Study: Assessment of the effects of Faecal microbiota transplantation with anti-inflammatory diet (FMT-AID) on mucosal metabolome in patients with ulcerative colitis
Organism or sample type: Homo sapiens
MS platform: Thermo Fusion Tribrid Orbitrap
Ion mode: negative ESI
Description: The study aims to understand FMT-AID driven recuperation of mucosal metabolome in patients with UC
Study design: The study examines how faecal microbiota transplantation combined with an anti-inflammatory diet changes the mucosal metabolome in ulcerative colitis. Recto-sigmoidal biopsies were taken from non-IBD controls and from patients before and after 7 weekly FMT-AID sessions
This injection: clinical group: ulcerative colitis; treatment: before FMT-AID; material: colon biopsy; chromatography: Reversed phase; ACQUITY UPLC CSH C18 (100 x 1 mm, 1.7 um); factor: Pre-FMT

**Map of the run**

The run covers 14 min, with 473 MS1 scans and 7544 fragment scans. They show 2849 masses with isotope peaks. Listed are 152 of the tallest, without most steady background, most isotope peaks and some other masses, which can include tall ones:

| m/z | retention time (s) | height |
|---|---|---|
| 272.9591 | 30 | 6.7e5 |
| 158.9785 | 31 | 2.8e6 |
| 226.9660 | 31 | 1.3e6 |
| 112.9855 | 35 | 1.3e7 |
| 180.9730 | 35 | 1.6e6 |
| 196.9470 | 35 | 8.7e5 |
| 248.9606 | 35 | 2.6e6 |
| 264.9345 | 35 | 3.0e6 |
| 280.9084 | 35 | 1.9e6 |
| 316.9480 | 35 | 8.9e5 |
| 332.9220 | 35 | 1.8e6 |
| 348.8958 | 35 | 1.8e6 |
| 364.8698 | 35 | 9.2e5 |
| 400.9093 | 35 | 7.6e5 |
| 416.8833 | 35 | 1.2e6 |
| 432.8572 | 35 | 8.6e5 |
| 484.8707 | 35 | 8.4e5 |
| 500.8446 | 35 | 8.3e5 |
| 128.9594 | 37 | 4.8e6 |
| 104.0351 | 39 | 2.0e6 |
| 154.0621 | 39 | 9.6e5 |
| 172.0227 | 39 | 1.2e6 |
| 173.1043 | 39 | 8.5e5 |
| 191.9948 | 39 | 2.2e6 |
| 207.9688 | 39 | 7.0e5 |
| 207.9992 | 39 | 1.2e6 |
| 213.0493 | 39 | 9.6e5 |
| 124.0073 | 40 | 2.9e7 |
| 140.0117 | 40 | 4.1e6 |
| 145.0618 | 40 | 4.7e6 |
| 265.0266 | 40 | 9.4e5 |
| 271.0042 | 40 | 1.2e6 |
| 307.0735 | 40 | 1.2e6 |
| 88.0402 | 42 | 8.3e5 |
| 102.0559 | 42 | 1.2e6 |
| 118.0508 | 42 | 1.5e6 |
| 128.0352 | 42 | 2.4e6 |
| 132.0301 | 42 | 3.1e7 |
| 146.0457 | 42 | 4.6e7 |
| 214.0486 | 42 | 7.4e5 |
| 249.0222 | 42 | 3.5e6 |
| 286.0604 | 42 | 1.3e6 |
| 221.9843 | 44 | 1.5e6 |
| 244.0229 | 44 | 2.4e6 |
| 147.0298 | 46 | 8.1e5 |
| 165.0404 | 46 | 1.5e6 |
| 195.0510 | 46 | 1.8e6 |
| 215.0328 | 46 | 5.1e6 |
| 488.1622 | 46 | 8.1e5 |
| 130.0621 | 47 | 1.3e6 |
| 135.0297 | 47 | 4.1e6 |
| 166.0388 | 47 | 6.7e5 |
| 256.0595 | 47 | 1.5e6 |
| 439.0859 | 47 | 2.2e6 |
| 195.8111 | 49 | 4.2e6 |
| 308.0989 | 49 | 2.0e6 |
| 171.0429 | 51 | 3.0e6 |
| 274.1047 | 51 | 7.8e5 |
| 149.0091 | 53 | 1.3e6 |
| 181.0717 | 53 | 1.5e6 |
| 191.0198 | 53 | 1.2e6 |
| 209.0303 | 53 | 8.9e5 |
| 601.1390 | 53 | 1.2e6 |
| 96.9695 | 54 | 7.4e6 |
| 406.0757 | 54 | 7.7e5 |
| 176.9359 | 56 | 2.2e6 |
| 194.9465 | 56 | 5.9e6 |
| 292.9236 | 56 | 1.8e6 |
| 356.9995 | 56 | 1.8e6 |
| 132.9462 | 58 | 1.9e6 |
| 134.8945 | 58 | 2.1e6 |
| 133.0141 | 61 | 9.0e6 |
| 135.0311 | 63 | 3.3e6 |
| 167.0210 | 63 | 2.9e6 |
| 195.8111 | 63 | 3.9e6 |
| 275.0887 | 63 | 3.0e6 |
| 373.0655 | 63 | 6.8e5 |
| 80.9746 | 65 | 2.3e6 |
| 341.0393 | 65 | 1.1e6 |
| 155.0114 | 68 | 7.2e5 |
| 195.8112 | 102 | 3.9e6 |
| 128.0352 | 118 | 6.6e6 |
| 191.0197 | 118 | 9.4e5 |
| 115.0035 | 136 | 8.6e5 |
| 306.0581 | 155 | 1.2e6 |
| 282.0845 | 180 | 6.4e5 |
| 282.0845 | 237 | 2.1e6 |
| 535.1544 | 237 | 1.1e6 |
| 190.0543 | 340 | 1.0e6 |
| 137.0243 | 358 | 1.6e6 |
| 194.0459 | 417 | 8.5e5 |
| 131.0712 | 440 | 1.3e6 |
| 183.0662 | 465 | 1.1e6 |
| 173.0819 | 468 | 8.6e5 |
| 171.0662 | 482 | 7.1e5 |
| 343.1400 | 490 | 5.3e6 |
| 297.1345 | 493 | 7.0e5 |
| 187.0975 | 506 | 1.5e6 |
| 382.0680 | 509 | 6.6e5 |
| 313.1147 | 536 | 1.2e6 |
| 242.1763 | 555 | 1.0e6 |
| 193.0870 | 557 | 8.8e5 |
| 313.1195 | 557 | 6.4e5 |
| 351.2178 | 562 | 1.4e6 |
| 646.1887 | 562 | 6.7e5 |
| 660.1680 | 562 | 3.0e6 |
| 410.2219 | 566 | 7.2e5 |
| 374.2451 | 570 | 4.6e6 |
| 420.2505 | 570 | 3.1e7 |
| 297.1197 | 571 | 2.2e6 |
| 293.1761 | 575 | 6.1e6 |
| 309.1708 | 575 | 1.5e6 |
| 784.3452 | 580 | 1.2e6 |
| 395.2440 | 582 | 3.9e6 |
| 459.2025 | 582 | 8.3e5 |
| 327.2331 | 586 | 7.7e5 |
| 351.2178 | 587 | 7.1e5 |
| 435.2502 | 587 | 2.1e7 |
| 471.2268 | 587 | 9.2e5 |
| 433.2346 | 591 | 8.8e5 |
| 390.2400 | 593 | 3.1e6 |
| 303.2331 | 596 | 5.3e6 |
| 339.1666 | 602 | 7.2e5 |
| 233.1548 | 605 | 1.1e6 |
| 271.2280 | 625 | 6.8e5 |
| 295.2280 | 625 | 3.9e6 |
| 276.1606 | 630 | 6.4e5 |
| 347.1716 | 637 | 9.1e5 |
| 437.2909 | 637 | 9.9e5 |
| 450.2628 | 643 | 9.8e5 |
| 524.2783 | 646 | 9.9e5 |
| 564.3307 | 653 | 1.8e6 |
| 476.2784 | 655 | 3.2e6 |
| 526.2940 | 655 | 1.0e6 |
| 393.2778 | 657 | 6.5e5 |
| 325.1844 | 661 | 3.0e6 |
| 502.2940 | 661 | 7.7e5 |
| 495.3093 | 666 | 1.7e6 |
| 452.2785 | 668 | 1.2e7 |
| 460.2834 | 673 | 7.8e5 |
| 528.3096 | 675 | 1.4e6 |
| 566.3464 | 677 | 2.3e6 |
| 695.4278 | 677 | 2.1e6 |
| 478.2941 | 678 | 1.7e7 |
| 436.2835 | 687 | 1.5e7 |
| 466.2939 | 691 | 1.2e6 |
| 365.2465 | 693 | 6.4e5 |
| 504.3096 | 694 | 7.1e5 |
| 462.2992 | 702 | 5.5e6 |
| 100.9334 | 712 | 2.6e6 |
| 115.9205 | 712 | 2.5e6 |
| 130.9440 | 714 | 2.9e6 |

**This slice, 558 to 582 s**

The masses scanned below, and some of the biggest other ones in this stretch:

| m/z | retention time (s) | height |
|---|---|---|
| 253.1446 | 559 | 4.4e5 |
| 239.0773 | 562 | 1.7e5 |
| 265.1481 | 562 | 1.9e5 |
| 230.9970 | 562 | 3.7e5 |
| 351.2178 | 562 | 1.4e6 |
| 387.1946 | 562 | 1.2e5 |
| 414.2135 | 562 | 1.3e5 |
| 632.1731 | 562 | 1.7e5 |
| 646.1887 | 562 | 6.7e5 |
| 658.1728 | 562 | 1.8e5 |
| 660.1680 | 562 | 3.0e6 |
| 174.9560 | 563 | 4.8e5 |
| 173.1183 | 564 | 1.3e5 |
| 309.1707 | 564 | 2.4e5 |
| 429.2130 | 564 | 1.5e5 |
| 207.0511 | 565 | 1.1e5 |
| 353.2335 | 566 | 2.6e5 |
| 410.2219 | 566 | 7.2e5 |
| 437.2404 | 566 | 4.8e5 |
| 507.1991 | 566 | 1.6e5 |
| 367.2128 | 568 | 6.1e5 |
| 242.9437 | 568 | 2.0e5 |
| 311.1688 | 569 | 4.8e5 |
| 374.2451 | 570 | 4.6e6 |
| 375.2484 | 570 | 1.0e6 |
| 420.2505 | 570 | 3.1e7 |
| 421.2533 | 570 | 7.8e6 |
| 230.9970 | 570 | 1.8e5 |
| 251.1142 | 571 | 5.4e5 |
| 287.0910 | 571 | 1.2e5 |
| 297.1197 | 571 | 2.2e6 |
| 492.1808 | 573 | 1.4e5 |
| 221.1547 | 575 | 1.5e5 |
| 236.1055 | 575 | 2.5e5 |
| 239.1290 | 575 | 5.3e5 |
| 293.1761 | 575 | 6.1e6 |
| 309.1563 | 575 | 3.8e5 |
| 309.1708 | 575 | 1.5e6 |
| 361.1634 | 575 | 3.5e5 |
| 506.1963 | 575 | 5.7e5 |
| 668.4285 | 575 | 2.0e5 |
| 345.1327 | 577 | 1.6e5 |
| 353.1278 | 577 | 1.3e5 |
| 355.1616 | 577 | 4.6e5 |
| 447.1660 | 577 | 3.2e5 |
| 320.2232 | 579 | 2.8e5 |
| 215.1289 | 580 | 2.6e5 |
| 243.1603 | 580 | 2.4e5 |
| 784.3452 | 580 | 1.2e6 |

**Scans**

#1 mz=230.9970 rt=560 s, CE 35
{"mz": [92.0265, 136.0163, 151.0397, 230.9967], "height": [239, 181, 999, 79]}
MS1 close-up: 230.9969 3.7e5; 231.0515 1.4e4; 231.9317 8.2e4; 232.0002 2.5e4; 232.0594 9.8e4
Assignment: C8H7O6S-; most likely C8H8O6S as [M-H]-. No structure assigned.
Possible structures for C8H8O6S [M-H]- (probability): methyl-4-hydroxybenzoate O-sulfate, COC(=O)c1ccc(OS(=O)(=O)O)cc1 (0.49); Vanillin-4-sulfate, COc1cc(C=O)ccc1OS(=O)(=O)O (0.04); COC(=O)c1cccc(OS(=O)(=O)O)c1 (in silico) (0.03); not listed (0.44)
Peak assignments: 92.0265 C6H4O-•; 136.0163 C7H4O3-•; 151.0397 C8H7O3- (loss of SO3); 230.9967 precursor

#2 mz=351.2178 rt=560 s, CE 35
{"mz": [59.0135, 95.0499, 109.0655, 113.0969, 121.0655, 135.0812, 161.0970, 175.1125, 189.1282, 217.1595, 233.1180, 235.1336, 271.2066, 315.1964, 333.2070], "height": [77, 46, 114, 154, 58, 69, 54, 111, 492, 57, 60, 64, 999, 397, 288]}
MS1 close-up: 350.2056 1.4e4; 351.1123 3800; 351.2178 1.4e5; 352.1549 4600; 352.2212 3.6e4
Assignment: Putatively Prostaglandin E2 (C20H32O5, [M-H]-): CCCCCC(O)C=CC1C(O)CC(=O)C1CC=CCCCC(=O)O Alternative with the same formula: prostaglandin h2 (CCCCCC(O)C=CC1C2CC(OO2)C1CC=CCCCC(=O)O). Compound class: Fatty Acyls.
Peak assignments: 59.0135 C2H3O2-; 95.0499 C6H7O-; 109.0655 C7H9O-; 113.0969 C7H13O-; 121.0655 C8H9O-; 135.0812 C9H11O-; 161.0970 C11H13O-; 175.1125 C12H15O-; 189.1282 C13H17O-; 217.1595 C15H21O-; 233.1180 C14H17O3-; 235.1336 C14H19O3-; 271.2066 C19H27O- (loss of CH4O4); 315.1964 C20H27O3- (loss of 2 H2O); 333.2070 C20H29O4- (loss of H2O)

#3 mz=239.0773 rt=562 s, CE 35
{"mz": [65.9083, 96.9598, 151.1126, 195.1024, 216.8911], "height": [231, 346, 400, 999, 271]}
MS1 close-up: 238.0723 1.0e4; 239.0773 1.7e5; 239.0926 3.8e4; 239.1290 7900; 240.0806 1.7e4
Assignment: Composition C8H15O8-; not identified further. This scan alone may not settle the call. Some main peaks are unassigned, so the spectrum may be mixed.

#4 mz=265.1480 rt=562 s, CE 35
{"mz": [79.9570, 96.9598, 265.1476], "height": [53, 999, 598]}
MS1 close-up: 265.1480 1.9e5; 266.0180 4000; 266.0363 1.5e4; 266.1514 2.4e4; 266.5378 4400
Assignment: Likely Dodecyl sulfate, CCCCCCCCCCCCOS(=O)(=O)O or a close isomer (C12H26O4S, [M-H]-). Likely class: Organic sulfuric acids and derivatives.
Peak assignments: 96.9598 HO4S-; 265.1476 precursor

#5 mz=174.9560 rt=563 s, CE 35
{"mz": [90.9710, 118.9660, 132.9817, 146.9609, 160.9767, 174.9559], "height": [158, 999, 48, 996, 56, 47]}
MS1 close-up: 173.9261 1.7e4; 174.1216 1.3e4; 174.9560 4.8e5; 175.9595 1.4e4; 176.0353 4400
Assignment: Probably not a sample metabolite as such: calcium adduct ion, CaC3H3O6-.

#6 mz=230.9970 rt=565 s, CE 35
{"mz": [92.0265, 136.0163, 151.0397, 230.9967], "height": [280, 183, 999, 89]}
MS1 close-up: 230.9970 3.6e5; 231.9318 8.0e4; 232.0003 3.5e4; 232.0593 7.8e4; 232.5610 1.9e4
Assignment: C8H7O6S-; most likely C8H8O6S as [M-H]-. No structure assigned.
Possible structures for C8H8O6S [M-H]- (probability): methyl-4-hydroxybenzoate O-sulfate, COC(=O)c1ccc(OS(=O)(=O)O)cc1 (0.49); Vanillin-4-sulfate, COc1cc(C=O)ccc1OS(=O)(=O)O (0.04); COC(=O)c1cccc(OS(=O)(=O)O)c1 (in silico) (0.03); not listed (0.44)
Peak assignments: 92.0265 C6H4O-•; 136.0163 C7H4O3-•; 151.0397 C8H7O3- (loss of SO3); 230.9967 precursor

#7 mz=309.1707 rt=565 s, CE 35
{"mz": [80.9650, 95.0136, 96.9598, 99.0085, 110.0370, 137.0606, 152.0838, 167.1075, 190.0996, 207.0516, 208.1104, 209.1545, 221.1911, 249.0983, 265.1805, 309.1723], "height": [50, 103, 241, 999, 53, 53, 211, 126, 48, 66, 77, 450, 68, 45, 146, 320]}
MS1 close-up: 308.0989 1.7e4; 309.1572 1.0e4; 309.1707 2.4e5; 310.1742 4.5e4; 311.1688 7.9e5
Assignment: Composition C17H25O5-; not identified further.
Peak assignments: 95.0136 C5H3O2-; 99.0085 C4H3O3-; 137.0606 C8H9O2-; 152.0838 C9H12O2-•; 167.1075 C10H15O2-; 209.1545 C13H21O2-; 221.1911 C15H25O- (loss of C2O4); 265.1805 C16H25O3- (loss of CO2); 309.1723 precursor

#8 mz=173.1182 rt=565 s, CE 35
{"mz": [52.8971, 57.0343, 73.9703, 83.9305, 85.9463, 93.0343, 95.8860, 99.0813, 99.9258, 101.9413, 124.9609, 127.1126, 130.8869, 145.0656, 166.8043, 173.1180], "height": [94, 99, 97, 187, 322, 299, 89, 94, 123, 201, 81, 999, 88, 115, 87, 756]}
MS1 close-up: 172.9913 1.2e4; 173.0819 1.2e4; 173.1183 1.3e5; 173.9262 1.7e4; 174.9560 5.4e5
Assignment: Composition C9H17O3-; not identified further.
Peak assignments: 57.0343 C3H5O-; 93.0343 C6H5O-; 99.0813 C6H11O- (loss of C3H6O2); 127.1126 C8H15O- (loss of CH2O2); 173.1180 precursor

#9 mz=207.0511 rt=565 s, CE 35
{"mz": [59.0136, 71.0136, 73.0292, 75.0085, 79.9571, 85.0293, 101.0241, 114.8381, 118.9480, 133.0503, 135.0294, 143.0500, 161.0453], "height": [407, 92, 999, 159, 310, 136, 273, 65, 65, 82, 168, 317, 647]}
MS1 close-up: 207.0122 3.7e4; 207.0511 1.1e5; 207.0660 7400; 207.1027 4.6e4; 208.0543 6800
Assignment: Composition C7H11O7-; not identified further. Likely class: Organooxygen compounds.
Peak assignments: 59.0136 C2H3O2-; 71.0136 C3H3O2-; 73.0292 C3H5O2-; 75.0085 C2H3O3-; 85.0293 C4H5O2-; 101.0241 C4H5O3-; 133.0503 C5H9O4- (loss of C2H2O3); 135.0294 C4H7O5- (loss of C3H4O2); 161.0453 C6H9O5- (loss of CH2O2)

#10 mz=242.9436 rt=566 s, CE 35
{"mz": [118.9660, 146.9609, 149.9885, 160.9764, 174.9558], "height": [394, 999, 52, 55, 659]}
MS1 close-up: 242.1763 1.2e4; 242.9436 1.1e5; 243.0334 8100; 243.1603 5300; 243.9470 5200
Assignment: Reads as inorganic or metal-containing ion. This scan alone may not settle the call.

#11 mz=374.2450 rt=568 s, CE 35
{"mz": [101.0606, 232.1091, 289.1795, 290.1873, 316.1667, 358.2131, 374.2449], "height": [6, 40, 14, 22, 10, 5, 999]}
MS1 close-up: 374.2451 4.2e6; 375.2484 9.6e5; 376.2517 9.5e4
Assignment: Composition C21H32N3O3-; not identified further. Likely class: Benzene and substituted derivatives.
Peak assignments: 101.0606 C5H9O2-; 232.1091 C12H14N3O2-; 289.1795 C18H25O3- (loss of C3H7N3); 290.1873 C16H24N3O2- (loss of C5H8O); 316.1667 C17H22N3O3- (loss of C4H10); 358.2131 C20H28N3O3- (loss of CH4); 374.2449 precursor

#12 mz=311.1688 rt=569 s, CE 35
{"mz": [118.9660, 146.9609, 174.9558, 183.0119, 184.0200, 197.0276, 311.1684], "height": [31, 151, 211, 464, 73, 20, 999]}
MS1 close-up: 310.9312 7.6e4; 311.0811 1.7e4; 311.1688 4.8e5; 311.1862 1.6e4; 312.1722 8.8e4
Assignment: C17H27O3S-; most likely C17H28O3S as [M-H]-. No structure assigned. Likely class: Benzene and substituted derivatives.
Possible structures for C17H28O3S [M-H]- (probability): 4-undecan-3-ylbenzenesulfonic acid, CCCCCCCCC(CC)c1ccc(S(=O)(=O)O)cc1 (0.12); 4-undecan-6-ylbenzenesulfonic acid, CCCCCC(CCCCC)c1ccc(S(=O)(=O)O)cc1 (0.11); 4-undecan-2-ylbenzenesulfonic acid, CCCCCCCCCC(C)c1ccc(S(=O)(=O)O)cc1 (0.06); C11-LAS, CCCCCCC(CCCC)c1ccc(S(=O)(=O)O)cc1 (0.05); not listed (0.66)
Peak assignments: 183.0119 C8H7O3S-; 184.0200 C8H8O3S-•; 197.0276 C9H9O3S-; 311.1684 precursor

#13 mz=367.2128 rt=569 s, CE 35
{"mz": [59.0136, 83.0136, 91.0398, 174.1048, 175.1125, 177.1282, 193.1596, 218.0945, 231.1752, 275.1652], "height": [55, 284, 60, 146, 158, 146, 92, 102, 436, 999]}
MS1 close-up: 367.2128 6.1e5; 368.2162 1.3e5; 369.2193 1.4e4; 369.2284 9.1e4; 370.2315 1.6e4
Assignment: C20H31O6-; most likely C20H32O6 as [M-H]-. No structure assigned. Likely class: Prenol lipids.
Peak assignments: 59.0136 C2H3O2-; 83.0136 C4H3O2-; 91.0398 C3H7O3-; 174.1048 C12H14O-•; 175.1125 C12H15O-; 177.1282 C12H17O-; 193.1596 C13H21O-; 218.0945 C13H14O3-•; 231.1752 C16H23O-; 275.1652 C17H23O3- (loss of C3H8O3)

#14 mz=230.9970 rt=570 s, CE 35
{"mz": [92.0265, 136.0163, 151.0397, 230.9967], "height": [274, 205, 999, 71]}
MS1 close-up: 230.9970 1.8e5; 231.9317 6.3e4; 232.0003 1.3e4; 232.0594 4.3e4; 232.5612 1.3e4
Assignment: C8H7O6S-; most likely C8H8O6S as [M-H]-. No structure assigned.
Possible structures for C8H8O6S [M-H]- (probability): methyl-4-hydroxybenzoate O-sulfate, COC(=O)c1ccc(OS(=O)(=O)O)cc1 (0.49); Vanillin-4-sulfate, COc1cc(C=O)ccc1OS(=O)(=O)O (0.04); COC(=O)c1cccc(OS(=O)(=O)O)c1 (in silico) (0.03); not listed (0.44)
Peak assignments: 92.0265 C6H4O-•; 136.0163 C7H4O3-•; 151.0397 C8H7O3- (loss of SO3); 230.9967 precursor

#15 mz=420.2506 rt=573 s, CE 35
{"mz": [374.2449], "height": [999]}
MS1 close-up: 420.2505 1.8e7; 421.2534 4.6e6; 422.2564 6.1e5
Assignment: Composition C22H34N3O5-; not identified further. Likely class: Benzene and substituted derivatives.
Peak assignments: 374.2449 C21H32N3O3- (loss of CH2O2)

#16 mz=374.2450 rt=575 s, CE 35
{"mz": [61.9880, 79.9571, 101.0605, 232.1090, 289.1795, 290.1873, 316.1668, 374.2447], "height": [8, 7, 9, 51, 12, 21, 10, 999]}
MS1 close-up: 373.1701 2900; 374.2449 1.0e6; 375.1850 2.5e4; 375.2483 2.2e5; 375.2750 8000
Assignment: Comes out with scan 15, whose fragments include this mass, so it may be a piece formed before the scan. Going by this scan only: Composition C21H32N3O3-; not identified further. Likely class: Benzene and substituted derivatives.
Peak assignments: 101.0605 C5H9O2-; 232.1090 C12H14N3O2-; 289.1795 C18H25O3- (loss of C3H7N3); 290.1873 C16H24N3O2- (loss of C5H8O); 316.1668 C17H22N3O3- (loss of C4H10); 374.2447 precursor

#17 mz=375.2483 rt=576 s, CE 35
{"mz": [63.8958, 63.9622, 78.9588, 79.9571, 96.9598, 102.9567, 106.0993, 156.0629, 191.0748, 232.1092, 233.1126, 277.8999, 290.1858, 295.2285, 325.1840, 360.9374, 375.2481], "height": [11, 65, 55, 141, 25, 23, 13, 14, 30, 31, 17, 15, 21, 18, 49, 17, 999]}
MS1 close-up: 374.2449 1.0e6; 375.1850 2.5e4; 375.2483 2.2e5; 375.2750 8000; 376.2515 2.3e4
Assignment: Ion formula probably C21H32N3O3-. What was isolated is the M+1 isotope of that ion.

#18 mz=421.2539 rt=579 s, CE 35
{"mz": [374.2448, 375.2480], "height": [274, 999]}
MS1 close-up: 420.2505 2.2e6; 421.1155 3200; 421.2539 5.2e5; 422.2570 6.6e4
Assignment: Composition C22H34N3O5-; not identified further. What was isolated is the M+1 isotope of that ion.

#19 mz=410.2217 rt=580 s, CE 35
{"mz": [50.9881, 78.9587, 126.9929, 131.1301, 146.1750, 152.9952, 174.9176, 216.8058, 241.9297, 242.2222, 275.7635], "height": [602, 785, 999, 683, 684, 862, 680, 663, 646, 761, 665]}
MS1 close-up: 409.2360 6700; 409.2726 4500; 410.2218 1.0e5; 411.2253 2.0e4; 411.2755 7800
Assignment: Ion formula probably C21H33ClN3O3-. This scan alone may not settle the call.

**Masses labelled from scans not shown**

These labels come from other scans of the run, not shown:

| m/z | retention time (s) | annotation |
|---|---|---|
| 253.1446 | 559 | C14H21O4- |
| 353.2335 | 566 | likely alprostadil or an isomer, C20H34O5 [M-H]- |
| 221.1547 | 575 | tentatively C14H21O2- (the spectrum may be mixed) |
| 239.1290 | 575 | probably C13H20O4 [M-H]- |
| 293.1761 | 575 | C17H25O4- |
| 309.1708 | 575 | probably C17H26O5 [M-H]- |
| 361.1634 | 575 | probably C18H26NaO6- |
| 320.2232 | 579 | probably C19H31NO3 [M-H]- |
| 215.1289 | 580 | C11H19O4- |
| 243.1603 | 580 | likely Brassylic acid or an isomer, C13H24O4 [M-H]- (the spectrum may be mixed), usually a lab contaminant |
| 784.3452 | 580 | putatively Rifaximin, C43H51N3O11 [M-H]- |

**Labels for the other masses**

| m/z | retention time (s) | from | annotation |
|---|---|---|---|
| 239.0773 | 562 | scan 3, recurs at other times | probably C8H15O8- (the spectrum may be mixed) (perhaps background, or a peak's tail) |
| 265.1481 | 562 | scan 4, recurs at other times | likely Dodecyl sulfate or an isomer, C12H26O4S [M-H]-, usually a lab contaminant (perhaps background, or a peak's tail) |
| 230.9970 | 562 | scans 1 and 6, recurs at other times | probably C8H8O6S [M-H]- (perhaps background, or a peak's tail) |
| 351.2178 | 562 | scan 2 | putatively Prostaglandin E2 or an isomer, C20H32O5 [M-H]- |
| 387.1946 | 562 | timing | probably [M+Cl]- of the molecule that gives 351.2178 (putatively Prostaglandin E2 or an isomer) |
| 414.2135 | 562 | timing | probably [M+NO3]- of the molecule that gives 351.2178 (putatively Prostaglandin E2 or an isomer) |
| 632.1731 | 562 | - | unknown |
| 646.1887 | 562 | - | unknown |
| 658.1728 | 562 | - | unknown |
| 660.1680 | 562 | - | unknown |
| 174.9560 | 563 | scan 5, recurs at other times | probably a calcium adduct ion (perhaps background, or a peak's tail) |
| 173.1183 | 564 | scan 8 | C9H17O3- |
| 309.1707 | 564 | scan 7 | C17H25O5- |
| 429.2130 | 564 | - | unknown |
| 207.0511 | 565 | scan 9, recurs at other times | C7H11O7- (perhaps background, or a peak's tail) |
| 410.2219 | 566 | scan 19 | tentatively C21H33ClN3O3- |
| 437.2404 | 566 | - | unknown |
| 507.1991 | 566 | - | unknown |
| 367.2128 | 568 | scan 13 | probably C20H32O6 [M-H]- |
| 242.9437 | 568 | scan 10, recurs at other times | probably an inorganic or metal-containing ion (perhaps background, or a peak's tail) |
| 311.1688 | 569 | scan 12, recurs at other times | probably C17H28O3S [M-H]- (perhaps background, or a peak's tail) |
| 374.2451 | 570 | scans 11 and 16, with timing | C21H32N3O3-, probably an in-source fragment of the molecule that gives 420.2505 (C22H34N3O5-) |
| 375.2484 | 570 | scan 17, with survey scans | probably an isotope peak of 374.2451 |
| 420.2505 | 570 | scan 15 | C22H34N3O5- |
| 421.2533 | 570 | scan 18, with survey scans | probably an isotope peak of 420.2505 |
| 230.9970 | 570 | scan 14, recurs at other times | probably C8H8O6S [M-H]- (perhaps background, or a peak's tail) |
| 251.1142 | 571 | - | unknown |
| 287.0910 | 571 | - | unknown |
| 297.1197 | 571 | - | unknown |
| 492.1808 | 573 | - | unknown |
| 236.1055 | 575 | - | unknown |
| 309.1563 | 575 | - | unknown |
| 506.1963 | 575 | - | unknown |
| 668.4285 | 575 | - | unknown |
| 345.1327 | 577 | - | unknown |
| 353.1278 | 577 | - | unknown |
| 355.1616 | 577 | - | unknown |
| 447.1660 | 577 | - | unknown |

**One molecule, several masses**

- At 562 s, 3 masses probably come from one molecule, putatively Prostaglandin E2 or an isomer (C20H32O5): 351.2178 [M-H]-, 387.1946 [M+Cl]- and 414.2135 [M+NO3]-.